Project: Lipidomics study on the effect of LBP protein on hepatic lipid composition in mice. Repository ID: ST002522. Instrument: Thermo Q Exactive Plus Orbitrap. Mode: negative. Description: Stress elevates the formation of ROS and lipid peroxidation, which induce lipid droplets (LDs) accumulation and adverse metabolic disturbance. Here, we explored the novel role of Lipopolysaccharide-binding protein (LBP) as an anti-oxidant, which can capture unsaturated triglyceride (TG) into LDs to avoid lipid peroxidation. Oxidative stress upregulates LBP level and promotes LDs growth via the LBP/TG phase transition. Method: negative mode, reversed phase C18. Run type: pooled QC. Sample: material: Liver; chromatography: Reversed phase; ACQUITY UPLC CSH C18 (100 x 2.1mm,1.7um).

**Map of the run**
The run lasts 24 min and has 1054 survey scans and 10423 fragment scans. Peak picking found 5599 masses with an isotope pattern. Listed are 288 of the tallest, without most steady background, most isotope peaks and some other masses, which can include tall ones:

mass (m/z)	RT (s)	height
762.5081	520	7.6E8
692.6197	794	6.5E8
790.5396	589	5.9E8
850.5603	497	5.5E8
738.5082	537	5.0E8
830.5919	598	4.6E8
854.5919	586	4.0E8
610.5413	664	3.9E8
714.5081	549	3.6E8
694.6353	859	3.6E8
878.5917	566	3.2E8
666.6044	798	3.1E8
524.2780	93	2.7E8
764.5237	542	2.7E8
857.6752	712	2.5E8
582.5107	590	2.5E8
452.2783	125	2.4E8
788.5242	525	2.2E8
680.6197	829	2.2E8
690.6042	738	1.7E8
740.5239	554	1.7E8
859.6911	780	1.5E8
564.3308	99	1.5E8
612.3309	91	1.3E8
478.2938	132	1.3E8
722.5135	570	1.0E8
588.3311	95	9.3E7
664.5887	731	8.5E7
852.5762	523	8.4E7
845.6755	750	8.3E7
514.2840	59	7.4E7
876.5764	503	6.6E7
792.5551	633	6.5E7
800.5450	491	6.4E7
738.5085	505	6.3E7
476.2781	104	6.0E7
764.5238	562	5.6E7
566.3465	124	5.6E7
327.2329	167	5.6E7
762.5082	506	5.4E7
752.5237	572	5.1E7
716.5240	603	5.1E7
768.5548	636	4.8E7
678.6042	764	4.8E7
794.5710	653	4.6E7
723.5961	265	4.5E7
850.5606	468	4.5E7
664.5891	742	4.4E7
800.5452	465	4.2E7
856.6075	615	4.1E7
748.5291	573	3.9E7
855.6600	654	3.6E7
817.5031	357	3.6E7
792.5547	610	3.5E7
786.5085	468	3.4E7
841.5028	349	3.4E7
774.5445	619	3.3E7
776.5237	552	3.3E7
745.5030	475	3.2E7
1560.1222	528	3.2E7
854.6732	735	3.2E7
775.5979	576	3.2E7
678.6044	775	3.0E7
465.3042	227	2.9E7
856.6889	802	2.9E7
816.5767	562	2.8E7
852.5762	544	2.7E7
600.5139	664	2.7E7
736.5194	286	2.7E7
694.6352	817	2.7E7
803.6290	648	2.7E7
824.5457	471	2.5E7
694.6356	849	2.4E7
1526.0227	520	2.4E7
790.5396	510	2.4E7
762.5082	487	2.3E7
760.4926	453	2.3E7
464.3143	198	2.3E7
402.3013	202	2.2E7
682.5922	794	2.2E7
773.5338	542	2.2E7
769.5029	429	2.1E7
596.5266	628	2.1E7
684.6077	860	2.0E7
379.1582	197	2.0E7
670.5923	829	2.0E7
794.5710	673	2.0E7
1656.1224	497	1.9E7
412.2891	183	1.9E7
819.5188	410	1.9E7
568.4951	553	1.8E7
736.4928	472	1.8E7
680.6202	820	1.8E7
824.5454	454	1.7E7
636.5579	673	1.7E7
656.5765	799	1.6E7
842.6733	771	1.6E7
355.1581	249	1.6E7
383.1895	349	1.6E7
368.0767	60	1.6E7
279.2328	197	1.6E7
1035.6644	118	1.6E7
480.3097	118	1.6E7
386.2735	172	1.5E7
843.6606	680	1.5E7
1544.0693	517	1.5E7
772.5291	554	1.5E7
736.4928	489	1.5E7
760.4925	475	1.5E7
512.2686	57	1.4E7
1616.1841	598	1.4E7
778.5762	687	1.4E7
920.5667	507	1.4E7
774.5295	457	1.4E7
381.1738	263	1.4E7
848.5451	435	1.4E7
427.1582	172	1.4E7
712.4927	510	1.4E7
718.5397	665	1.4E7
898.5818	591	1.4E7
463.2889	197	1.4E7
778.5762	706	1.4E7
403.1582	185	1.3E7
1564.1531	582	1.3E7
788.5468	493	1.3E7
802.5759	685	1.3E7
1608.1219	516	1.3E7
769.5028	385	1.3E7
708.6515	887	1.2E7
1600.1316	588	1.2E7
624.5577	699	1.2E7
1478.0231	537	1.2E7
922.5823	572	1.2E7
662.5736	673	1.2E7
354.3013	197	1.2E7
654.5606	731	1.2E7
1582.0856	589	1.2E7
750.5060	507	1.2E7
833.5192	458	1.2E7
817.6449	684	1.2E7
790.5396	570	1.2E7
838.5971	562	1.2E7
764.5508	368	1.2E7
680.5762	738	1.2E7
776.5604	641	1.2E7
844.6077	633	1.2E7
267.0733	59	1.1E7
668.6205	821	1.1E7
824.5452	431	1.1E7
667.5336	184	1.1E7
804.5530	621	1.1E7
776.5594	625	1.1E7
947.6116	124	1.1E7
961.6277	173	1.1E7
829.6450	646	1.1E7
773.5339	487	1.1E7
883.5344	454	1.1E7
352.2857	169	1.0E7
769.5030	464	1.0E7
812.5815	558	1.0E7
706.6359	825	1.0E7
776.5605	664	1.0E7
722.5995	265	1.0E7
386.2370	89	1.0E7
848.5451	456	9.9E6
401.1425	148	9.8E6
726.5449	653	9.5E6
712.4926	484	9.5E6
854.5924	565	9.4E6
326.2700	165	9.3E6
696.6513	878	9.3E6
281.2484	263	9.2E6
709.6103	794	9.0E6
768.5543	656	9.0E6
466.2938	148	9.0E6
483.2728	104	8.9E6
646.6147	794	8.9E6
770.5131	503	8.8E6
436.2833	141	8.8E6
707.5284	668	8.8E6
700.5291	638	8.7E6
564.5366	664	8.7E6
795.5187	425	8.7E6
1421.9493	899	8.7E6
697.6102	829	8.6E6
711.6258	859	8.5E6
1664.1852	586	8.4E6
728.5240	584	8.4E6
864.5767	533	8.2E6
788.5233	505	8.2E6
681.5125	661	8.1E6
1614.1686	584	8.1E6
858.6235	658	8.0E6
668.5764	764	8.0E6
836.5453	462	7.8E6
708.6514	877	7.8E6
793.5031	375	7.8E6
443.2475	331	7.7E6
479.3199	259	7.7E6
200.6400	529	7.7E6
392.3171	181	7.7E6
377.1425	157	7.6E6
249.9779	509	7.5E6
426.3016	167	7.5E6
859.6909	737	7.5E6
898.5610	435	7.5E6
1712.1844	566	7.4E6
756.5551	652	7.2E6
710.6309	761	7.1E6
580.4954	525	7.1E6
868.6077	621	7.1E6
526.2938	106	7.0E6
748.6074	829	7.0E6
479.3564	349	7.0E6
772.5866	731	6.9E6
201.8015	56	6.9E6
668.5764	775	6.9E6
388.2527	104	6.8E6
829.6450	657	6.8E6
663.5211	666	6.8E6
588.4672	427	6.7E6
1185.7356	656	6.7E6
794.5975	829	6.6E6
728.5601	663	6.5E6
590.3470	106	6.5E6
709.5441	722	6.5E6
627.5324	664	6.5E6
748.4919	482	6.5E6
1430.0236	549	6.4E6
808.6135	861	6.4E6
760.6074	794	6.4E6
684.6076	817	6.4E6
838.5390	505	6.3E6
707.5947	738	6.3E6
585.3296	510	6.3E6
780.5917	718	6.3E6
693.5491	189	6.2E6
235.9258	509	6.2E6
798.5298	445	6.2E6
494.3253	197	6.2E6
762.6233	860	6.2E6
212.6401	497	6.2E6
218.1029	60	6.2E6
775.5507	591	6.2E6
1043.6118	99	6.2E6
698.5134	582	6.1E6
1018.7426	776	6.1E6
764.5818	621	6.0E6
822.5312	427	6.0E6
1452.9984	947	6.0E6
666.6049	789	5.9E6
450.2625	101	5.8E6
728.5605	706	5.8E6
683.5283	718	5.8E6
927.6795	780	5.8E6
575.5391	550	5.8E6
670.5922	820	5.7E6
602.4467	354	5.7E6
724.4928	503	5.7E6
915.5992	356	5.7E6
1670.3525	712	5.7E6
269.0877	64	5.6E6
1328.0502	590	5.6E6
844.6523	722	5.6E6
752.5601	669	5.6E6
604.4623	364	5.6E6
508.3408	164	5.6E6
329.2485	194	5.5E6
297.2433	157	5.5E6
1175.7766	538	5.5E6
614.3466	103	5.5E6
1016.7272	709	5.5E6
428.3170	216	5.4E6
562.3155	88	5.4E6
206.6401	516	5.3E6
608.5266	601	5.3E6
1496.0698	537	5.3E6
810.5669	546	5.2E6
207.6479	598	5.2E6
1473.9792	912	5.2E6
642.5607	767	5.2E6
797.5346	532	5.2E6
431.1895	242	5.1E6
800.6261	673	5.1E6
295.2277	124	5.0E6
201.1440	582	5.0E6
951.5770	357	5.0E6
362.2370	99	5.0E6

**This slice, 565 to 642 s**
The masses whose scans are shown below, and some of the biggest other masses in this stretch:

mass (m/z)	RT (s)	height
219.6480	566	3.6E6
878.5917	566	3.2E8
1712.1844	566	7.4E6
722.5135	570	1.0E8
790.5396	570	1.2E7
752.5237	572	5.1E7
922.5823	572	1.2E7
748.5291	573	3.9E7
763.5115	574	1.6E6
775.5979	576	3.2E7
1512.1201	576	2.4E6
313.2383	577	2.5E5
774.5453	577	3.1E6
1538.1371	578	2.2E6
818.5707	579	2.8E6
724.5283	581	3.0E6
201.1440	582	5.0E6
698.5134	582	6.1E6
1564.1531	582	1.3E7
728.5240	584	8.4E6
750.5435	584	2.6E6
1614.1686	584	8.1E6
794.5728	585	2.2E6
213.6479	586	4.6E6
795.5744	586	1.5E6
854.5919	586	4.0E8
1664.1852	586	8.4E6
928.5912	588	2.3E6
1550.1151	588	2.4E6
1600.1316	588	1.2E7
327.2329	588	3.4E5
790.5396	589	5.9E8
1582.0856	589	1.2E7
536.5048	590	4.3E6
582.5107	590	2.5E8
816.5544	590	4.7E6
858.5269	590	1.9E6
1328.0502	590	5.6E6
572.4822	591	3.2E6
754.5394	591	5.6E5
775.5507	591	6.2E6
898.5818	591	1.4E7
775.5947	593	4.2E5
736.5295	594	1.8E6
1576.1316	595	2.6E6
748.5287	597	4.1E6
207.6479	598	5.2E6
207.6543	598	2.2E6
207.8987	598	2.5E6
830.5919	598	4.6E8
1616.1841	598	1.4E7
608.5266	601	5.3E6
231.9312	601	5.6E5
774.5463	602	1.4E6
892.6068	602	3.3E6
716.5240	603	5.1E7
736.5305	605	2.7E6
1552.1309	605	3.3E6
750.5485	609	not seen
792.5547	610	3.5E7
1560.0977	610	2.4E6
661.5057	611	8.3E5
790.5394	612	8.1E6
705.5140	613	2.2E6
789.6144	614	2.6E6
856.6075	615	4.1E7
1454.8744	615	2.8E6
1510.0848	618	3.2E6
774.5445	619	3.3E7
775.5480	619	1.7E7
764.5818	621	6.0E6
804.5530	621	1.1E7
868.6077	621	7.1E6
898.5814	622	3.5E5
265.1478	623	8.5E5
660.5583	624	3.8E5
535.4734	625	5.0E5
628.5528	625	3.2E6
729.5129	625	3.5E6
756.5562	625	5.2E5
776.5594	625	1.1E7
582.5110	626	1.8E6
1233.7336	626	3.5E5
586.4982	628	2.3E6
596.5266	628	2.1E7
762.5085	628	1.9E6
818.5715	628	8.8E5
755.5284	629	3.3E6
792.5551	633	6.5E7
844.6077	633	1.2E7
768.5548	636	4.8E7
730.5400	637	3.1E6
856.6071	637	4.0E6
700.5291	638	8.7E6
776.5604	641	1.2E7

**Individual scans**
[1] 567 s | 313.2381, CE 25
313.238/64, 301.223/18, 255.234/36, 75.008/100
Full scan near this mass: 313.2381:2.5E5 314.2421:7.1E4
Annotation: Best ion formula, uncertain: C18H33O4-.

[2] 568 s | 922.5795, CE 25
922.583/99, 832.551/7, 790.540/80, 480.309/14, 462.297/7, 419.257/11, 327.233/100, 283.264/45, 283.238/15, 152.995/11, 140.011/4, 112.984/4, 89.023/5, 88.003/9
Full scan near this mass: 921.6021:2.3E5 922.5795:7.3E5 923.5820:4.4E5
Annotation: Tentatively the lipid PS 42:6 (C48H82NO10P, [M+CH3COO]-).
Peak formulas, by exact mass: 140.011 = C2H7NO4P-; 283.264 = C18H35O2-; 327.233 = C22H31O2-; 419.257 = C21H40O6P-; 462.297 = C23H45NO6P-; 480.309 = C23H47NO7P-; 790.540 = C45H77NO8P- (loss of C5H8O4); 832.551 = C47H79NO9P- (loss of C3H6O3); 922.583 = C50H85NO12P- precursor

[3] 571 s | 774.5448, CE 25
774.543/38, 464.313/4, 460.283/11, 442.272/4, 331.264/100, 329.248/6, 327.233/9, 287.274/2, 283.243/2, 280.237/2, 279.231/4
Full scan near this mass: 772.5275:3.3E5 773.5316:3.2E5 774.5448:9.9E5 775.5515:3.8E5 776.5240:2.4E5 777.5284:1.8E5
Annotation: Tentatively the lipid PE O-40:7 (C45H78NO7P, [M-H]-).
Peak formulas, by exact mass: 327.233 = C22H31O2-; 329.248 = C22H33O2-; 331.264 = C22H35O2-; 460.283 = C23H43NO6P-; 774.543 = C45H77NO7P- precursor

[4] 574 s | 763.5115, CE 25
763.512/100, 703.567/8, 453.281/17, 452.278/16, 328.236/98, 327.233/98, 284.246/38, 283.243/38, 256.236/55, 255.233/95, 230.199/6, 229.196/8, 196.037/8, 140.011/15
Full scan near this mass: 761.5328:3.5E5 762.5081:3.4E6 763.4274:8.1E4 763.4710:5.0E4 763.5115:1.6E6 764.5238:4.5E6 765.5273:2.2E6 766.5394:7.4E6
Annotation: Likely the lipid PE 38:6 (C43H74NO8P, [M-H]-). What was isolated is the M+1 isotope of that ion.

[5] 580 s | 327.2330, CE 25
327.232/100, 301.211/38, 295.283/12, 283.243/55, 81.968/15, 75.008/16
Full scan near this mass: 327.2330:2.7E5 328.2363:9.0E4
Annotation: The ion is C22H31O2-. Possibly formed in the source.

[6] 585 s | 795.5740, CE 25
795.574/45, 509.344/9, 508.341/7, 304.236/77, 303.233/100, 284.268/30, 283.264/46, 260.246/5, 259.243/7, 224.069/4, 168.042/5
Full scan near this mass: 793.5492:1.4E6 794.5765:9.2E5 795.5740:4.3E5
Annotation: [M-H]- of C45H82NO8P; a weak lead is PE-NMe2(18:3(9Z,12Z,15Z)/20:1(11Z)), CCC=CCC=CCC=CCCCCCCCC(=O)OCC(COP(=O)(O)OCCN(C)C)OC(=O)CCCCCCCCCC=CCCCCCCCC or something close to it. Likely class: Glycerophospholipids. What was isolated is the M+1 isotope of that ion.

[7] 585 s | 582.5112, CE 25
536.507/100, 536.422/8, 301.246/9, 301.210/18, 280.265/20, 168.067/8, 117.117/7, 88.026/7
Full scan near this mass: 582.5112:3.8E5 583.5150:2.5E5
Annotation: The ion is C35H68NO5-.

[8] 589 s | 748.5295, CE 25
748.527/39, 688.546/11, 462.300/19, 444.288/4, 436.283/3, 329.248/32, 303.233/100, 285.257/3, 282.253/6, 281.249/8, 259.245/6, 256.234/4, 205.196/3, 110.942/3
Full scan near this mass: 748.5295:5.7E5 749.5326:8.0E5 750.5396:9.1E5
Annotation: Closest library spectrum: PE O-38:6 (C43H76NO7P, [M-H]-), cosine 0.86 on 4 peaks; too weak to name it.

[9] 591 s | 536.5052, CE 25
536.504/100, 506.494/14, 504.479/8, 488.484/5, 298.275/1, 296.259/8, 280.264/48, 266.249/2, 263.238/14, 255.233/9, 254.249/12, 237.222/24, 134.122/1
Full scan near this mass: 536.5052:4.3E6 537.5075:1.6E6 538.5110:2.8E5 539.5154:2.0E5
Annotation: Elutes with scan 7, and together they fit one molecule, C34H67NO3, as [M+HCOO]- there and [M-H]- here. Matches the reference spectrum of Cer 34:1;O2: C34H67NO3, ion [M-H]-. Sum composition; the individual chains are not resolved. Belongs to ceramide.
Peak formulas, by exact mass: 237.222 = C16H29O-; 254.249 = C16H32NO-; 255.233 = C16H31O2-; 263.238 = C18H31O-; 280.264 = C18H34NO-; 296.259 = C18H34NO2-; 488.484 = C33H62NO- (loss of CH4O2); 504.479 = C33H62NO2- (loss of CH4O); 506.494 = C33H64NO2- (loss of CH2O); 536.504 = C34H66NO3- precursor

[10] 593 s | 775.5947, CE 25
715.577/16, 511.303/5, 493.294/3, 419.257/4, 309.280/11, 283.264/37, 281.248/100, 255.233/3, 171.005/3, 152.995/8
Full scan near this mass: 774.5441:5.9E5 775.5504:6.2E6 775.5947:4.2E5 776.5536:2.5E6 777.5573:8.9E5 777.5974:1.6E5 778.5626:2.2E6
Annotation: Likely the lipid SM 36:1;O2 (C41H83N2O6P, [M+HCOO]-). The spectrum may be mixed.
Peak formulas, by exact mass: 281.248 = C18H33O2-; 283.264 = C18H35O2-; 309.280 = C20H37O2-; 715.577 = C40H80N2O6P- (loss of C2H4O2)

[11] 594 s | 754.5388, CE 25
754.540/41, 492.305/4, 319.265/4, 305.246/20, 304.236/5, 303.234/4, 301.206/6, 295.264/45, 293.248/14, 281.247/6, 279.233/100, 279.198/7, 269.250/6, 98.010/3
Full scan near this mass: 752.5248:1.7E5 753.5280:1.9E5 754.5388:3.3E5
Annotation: Best ion formula, uncertain: C42H77NO8P-.
Peak formulas, by exact mass: 279.233 = C18H31O2-; 293.248 = C19H33O2-; 295.264 = C19H35O2-; 319.265 = C21H35O2-; 754.540 = C42H77NO8P- precursor

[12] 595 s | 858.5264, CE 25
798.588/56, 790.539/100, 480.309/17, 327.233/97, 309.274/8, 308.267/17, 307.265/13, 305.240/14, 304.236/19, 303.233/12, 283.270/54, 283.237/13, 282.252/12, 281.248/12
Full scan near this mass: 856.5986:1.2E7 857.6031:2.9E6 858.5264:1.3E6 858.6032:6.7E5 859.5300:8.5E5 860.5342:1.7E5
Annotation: Likely the lipid PE 40:6 (C45H78NO8P, [M-H+HCOONa]-). Another ion of the same compound would help confirm this.
Peak formulas, by exact mass: 281.248 = C18H33O2-; 303.233 = C20H31O2-; 327.233 = C22H31O2-; 790.539 = C45H77NO8P- (loss of CHNaO2)

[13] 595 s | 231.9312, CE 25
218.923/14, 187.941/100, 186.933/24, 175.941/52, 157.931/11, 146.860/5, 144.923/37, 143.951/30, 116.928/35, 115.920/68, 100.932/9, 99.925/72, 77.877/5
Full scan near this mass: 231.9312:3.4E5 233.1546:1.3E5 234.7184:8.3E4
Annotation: Reads as inorganic or metal-containing ion.

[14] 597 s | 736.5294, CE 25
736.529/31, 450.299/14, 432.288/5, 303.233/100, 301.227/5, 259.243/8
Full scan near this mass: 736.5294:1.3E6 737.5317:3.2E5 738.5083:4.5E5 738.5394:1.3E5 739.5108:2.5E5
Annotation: Best ion formula, uncertain: C42H75NO7P-.
Peak formulas, by exact mass: 259.243 = C19H31-; 303.233 = C20H31O2-; 432.288 = C22H43NO5P-; 450.299 = C22H45NO6P-; 736.529 = C42H75NO7P- precursor

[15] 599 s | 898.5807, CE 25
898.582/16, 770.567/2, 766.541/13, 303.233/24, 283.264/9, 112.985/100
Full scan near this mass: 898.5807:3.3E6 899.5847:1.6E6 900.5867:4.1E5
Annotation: The ion is C48H85NO12P-. This scan alone may not settle the call. Some main peaks are unassigned, so the spectrum may be mixed.

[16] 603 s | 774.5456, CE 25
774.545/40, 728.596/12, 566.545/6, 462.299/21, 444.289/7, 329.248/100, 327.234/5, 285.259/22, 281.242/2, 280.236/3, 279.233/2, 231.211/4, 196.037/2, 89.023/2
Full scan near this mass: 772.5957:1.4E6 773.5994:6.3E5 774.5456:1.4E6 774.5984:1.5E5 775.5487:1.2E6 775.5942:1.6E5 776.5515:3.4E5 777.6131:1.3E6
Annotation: Likely formula C45H78NO7P ([M-H]-, ion C45H77NO7P-). Likely class: Glycerophospholipids.
Peak formulas, by exact mass: 231.211 = C17H27-; 285.259 = C21H33-; 327.234 = C22H31O2-; 329.248 = C22H33O2-; 444.289 = C23H43NO5P-; 462.299 = C23H45NO6P-; 774.545 = C45H77NO7P- precursor

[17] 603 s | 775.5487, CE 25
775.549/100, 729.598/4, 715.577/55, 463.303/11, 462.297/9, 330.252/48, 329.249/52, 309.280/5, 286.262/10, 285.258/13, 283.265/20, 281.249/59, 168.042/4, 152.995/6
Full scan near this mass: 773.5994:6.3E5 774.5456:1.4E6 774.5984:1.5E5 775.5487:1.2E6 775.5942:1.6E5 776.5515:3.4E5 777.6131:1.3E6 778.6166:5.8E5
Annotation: The ion is C45H77NO7P-. What was isolated is the M+1 isotope of that ion.

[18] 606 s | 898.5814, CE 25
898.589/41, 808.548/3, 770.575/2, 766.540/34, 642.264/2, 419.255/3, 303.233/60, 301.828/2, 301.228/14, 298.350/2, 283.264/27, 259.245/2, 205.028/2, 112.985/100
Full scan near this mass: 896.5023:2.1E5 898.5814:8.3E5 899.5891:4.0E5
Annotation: The ion is C48H85NO12P-. Likely class: Glycerophospholipids. This scan alone may not settle the call.
Peak formulas, by exact mass: 283.264 = C18H35O2-; 303.233 = C20H31O2-; 766.540 = C43H77NO8P- (loss of C5H8O4); 898.589 = C48H85NO12P- precursor

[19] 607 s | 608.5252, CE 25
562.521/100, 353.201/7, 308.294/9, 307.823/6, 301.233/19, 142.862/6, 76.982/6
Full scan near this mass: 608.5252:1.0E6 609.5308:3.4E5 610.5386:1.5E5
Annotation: Best ion formula, uncertain: C37H70NO5-.
Peak formulas, by exact mass: 562.521 = C36H68NO3- (loss of CH2O2)

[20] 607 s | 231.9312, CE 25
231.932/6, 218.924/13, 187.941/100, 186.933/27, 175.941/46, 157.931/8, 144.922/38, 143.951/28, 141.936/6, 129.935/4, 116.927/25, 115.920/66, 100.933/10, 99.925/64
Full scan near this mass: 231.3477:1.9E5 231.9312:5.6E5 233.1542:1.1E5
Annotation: Reads as inorganic or metal-containing ion.

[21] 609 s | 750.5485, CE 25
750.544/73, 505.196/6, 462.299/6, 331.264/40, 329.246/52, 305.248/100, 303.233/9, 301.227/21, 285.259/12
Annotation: Ranked ion formulas (unconfirmed): C38H76N3O11- 0.08.

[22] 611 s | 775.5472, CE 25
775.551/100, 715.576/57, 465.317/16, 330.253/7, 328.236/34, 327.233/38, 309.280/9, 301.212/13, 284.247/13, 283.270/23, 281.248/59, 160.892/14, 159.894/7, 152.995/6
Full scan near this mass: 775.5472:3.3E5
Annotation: The ion is C45H77NO7P-. What was isolated is the M+1 isotope of that ion.

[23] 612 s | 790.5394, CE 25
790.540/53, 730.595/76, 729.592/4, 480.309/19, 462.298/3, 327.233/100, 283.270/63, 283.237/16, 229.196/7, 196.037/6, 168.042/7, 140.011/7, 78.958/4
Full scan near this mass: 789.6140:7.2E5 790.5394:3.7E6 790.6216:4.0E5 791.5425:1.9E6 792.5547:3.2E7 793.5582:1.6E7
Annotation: Likely formula C45H78NO8P ([M-H]-, ion C45H77NO8P-).

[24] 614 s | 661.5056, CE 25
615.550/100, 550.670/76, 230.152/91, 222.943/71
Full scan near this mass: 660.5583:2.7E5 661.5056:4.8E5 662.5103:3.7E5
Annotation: Best ion formula, uncertain: C40H69O7-. Some main peaks are unassigned, so the spectrum may be mixed.

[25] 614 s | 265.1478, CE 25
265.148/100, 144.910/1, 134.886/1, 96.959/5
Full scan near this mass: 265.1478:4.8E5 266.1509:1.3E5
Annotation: Best ion formula, uncertain: C12H25O4S-.

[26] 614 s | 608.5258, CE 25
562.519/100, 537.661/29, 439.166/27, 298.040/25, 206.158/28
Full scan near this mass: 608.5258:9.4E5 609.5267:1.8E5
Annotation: Best ion formula, uncertain: C37H70NO5-.

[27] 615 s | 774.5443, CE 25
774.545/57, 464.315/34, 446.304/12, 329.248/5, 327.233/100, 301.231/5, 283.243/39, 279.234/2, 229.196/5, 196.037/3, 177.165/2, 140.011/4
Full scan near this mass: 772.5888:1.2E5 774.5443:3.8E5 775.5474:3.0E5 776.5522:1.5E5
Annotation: Tentatively the lipid PE O-40:7 (C45H78NO7P, [M-H]-).
Peak formulas, by exact mass: 229.196 = C17H25-; 283.243 = C21H31-; 327.233 = C22H31O2-; 329.248 = C22H33O2-; 446.304 = C23H45NO5P-; 464.315 = C23H47NO6P-; 774.545 = C45H77NO7P- precursor

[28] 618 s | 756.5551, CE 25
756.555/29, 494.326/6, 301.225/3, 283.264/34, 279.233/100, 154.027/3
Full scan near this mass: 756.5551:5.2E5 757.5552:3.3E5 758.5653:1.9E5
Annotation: Likely formula C42H80NO8P ([M-H]-, ion C42H79NO8P-). Likely class: Glycerophospholipids.
Peak formulas, by exact mass: 279.233 = C18H31O2-; 283.264 = C18H35O2-; 494.326 = C24H49NO7P-; 756.555 = C42H79NO8P- precursor

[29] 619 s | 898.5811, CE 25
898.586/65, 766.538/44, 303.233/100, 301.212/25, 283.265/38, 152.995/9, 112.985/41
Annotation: The ion is C48H85NO12P-. Likely class: Glycerophospholipids. This scan alone may not settle the call.
Peak formulas, by exact mass: 152.995 = C3H6O5P-; 283.265 = C18H35O2-; 303.233 = C20H31O2-; 766.538 = C43H77NO8P- (loss of C5H8O4); 898.586 = C48H85NO12P- precursor

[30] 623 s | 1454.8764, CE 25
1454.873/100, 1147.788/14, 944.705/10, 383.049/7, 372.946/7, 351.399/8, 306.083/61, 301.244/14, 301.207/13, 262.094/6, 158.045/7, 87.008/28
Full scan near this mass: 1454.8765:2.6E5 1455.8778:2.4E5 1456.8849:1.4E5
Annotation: Best ion formula, uncertain: C71H128N3O27-. Likely class: Sphingolipids. This scan alone may not settle the call.
Peak formulas, by exact mass: 158.045 = C6H8NO4-; 262.094 = C10H16NO7-; 306.083 = C11H16NO9-; 351.399 = C25H51-; 944.705 = C52H98NO13-; 1147.788 = C65H111O16-; 1454.873 = C71H128N3O27- precursor

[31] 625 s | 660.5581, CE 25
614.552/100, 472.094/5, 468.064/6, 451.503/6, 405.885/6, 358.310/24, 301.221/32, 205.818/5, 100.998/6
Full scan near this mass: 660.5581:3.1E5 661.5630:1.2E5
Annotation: Best ion formula, uncertain: C41H74NO5-. Likely class: Sphingolipids.
Peak formulas, by exact mass: 614.552 = C40H72NO3- (loss of CH2O2)

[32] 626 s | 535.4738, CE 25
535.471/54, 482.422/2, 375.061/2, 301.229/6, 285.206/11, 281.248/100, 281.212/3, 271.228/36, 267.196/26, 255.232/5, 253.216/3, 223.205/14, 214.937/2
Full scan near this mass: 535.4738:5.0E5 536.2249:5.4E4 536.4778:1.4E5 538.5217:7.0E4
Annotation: Likely formula C34H64O4 ([M-H]-, ion C34H63O4-). Likely class: Fatty Acyls.
Peak formulas, by exact mass: 255.232 = C16H31O2-; 267.196 = C16H27O3-; 271.228 = C16H31O3-; 281.248 = C18H33O2-; 285.206 = C16H29O4-; 535.471 = C34H63O4- precursor
Structure candidates for C34H64O4 [M-H]-, most likely first: 2-[(Z)-octadec-9-enoyl]oxyhexadecanoic acid, CCCCCCCCC=CCCCCCCCC(=O)OC(CCCCCCCCCCCCCC)C(=O)O (19%); 3-[(Z)-octadec-9-enoyl]oxyhexadecanoic acid, CCCCCCCCC=CCCCCCCCC(=O)OC(CCCCCCCCCCCCC)CC(=O)O (7%); 16-[(Z)-octadec-9-enoyl]oxyhexadecanoic acid, CCCCCCCCC=CCCCCCCCC(=O)OCCCCCCCCCCCCCCCC(=O)O (4%); 14-[(Z)-octadec-9-enoyl]oxyhexadecanoic acid, CCCCCCCCC=CCCCCCCCC(=O)OC(CC)CCCCCCCCCCCCC(=O)O (3%); none of these (67%)

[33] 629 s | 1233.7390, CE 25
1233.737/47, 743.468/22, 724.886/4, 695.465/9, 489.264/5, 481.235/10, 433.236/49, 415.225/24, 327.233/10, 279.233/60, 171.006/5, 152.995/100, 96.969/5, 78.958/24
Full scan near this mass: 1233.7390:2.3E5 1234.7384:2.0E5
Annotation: Likely formula C67H112O16P2 ([M-H]-, ion C67H111O16P2-). Likely class: Glycerophospholipids.
Peak formulas, by exact mass: 78.958 = O3P-; 96.969 = H2O4P-; 152.995 = C3H6O5P-; 171.006 = C3H8O6P-; 279.233 = C18H31O2-; 327.233 = C22H31O2-; 415.225 = C21H36O6P-; 433.236 = C21H38O7P-; 481.235 = C25H38O7P-; 489.264 = C31H37O5-; 1233.737 = C67H111O16P2- precursor
Structure candidates for C67H112O16P2 [M-H]-, most likely first: CCC=CCC=CCC=CCC=CCC=CCC=CCCC(=O)OCC(O)COP(=O)(O)OCC(O)COP(=O)(O)OCC(COC(=O)CCCCCCCC=CCC=CCCCCC)OC(=O)CCCCCCCC=CCC=CCCCCC (18%); none of these (82%)

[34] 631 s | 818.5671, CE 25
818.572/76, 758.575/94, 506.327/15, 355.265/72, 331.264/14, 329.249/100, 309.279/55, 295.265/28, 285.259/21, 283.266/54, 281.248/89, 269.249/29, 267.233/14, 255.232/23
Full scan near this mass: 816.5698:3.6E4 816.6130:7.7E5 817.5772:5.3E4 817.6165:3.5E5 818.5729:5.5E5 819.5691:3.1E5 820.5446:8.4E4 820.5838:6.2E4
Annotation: Tentatively the lipid PE 42:6 (C47H82NO8P, [M-H]-).
Peak formulas, by exact mass: 255.232 = C16H31O2-; 267.233 = C17H31O2-; 269.249 = C17H33O2-; 281.248 = C18H33O2-; 285.259 = C21H33-; 295.265 = C19H35O2-; 309.279 = C20H37O2-; 329.249 = C22H33O2-; 331.264 = C22H35O2-; 355.265 = C24H35O2-; 818.572 = C47H81NO8P- precursor

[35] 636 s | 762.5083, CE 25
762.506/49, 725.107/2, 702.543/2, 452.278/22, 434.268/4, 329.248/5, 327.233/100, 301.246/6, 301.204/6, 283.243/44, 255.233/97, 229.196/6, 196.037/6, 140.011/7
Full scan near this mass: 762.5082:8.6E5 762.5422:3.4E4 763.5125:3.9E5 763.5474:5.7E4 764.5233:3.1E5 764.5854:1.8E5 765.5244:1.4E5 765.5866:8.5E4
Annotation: The fragments point to phosphatidylethanolamine: PE 16:0_22:6, C43H74NO8P, [M-H]-.
Peak formulas, by exact mass: 140.011 = C2H7NO4P-; 196.037 = C5H11NO5P-; 229.196 = C17H25-; 255.233 = C16H31O2-; 283.243 = C21H31-; 327.233 = C22H31O2-; 329.248 = C22H33O2-; 452.278 = C21H43NO7P-; 762.506 = C43H73NO8P- precursor

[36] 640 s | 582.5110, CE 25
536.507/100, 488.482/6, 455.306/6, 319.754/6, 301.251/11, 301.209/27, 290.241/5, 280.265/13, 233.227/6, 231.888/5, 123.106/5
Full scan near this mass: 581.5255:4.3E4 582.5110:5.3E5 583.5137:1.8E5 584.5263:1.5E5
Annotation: The ion is C35H68NO5-.

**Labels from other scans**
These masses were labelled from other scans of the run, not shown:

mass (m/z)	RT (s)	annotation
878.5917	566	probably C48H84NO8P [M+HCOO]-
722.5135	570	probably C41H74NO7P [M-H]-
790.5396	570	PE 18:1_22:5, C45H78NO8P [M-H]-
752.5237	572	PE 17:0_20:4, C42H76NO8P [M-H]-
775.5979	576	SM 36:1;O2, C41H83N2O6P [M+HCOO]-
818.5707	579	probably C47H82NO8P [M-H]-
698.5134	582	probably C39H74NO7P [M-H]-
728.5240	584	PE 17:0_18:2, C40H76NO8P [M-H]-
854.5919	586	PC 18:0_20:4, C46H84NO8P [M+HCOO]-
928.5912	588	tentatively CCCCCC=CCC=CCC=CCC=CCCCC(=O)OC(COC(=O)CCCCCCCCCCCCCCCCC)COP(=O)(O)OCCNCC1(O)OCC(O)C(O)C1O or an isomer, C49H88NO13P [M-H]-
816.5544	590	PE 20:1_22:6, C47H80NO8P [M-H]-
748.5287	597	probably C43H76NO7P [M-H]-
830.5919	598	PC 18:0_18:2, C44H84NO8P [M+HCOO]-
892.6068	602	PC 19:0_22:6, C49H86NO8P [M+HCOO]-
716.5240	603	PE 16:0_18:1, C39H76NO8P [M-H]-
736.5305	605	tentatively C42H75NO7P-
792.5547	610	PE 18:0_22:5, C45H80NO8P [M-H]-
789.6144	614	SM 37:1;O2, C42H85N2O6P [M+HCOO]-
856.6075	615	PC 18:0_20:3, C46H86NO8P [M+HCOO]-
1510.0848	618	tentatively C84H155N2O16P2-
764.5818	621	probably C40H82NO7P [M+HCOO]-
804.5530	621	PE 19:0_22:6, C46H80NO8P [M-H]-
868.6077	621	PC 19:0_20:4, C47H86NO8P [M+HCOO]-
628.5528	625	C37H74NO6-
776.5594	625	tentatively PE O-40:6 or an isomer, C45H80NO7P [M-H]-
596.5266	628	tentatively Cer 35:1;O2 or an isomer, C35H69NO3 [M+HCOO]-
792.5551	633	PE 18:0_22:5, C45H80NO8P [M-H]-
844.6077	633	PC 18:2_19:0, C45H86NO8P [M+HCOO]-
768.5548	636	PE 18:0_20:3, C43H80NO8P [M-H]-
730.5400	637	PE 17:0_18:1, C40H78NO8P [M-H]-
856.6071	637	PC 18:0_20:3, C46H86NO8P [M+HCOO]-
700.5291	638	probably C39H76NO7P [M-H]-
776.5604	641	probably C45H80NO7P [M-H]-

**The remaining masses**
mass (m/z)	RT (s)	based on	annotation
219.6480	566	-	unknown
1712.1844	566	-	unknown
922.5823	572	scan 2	tentatively PS 42:6, C48H82NO10P [M+CH3COO]-
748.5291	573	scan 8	unknown
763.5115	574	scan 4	perhaps an isotope peak of C43H73NO8P-
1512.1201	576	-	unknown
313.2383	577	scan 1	tentatively C18H33O4-
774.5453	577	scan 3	tentatively PE O-40:7, C45H78NO7P [M-H]-
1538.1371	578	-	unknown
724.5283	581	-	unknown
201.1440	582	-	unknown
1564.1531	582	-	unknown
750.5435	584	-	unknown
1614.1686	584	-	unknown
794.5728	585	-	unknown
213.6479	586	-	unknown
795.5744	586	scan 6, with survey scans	probably an isotope peak of 794.5728
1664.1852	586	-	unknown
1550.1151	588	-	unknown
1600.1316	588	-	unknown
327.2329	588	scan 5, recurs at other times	probably C22H31O2- (perhaps background, or a peak's tail)
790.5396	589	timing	probably [M-H]- of the molecule that gives 858.5269 (likely PE 40:6)
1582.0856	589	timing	probably [2M-H]- of the molecule that gives 858.5269 (likely PE 40:6)
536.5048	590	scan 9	putatively Cer 34:1;O2, C34H67NO3 [M-H]-
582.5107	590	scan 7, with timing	probably [M+HCOO]- of the molecule that gives 536.5048 (putatively Cer 34:1;O2)
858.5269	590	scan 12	likely PE 40:6, C45H78NO8P [M-H+HCOONa]-
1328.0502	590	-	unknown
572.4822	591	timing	probably [M+Cl]- of the molecule that gives 536.5048 (putatively Cer 34:1;O2)
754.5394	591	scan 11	tentatively C42H77NO8P-
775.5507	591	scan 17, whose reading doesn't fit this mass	unknown
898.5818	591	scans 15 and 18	probably C48H85NO12P- (the spectrum may be mixed)
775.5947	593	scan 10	likely SM 36:1;O2, C41H83N2O6P [M+HCOO]- (the spectrum may be mixed)
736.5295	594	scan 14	tentatively C42H75NO7P-
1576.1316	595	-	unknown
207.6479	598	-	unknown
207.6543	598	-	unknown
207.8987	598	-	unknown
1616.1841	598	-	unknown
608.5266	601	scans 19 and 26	tentatively C37H70NO5-
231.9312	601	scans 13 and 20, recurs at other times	probably an inorganic or metal-containing ion (perhaps background, or a peak's tail)
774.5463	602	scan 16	probably C45H78NO7P [M-H]-
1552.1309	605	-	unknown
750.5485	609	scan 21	unknown
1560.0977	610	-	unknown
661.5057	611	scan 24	tentatively C40H69O7- (the spectrum may be mixed)
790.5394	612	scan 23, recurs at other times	probably C45H78NO8P [M-H]- (perhaps background, or a peak's tail)
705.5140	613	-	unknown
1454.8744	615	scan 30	tentatively C71H128N3O27-
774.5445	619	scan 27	tentatively PE O-40:7, C45H78NO7P [M-H]-
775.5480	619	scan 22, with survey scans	probably an isotope peak of 774.5445
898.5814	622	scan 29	probably C48H85NO12P-
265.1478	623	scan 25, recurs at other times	tentatively C12H25O4S- (perhaps background, or a peak's tail)
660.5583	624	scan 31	tentatively C41H74NO5-
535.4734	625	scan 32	probably C34H64O4 [M-H]-
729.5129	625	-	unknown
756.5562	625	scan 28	probably C42H80NO8P [M-H]-
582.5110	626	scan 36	probably C35H68NO5-
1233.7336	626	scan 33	probably C67H112O16P2 [M-H]-
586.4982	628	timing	probably [M+Cl]- of the molecule that gives 596.5266 (tentatively Cer 35:1;O2 or an isomer)
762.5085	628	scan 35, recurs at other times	PE 16:0_22:6, C43H74NO8P [M-H]- (perhaps background, or a peak's tail)
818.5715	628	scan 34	tentatively PE 42:6, C47H82NO8P [M-H]-
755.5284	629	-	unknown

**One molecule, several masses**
- At 590 s, 3 masses probably come from one molecule, putatively Cer 34:1;O2 (C34H67NO3): 536.5048 [M-H]-, 582.5107 [M+HCOO]- and 572.4822 [M+Cl]-.
- At 590 s, 3 masses probably come from one molecule, likely PE 40:6 (C45H78NO8P): 858.5269 [M-H+HCOONa]-, 790.5396 [M-H]- and 1582.0856 [2M-H]-.
- At 628 s, 2 masses probably come from one molecule, tentatively Cer 35:1;O2 or an isomer (C35H69NO3): 596.5266 [M+HCOO]- and 586.4982 [M+Cl]-.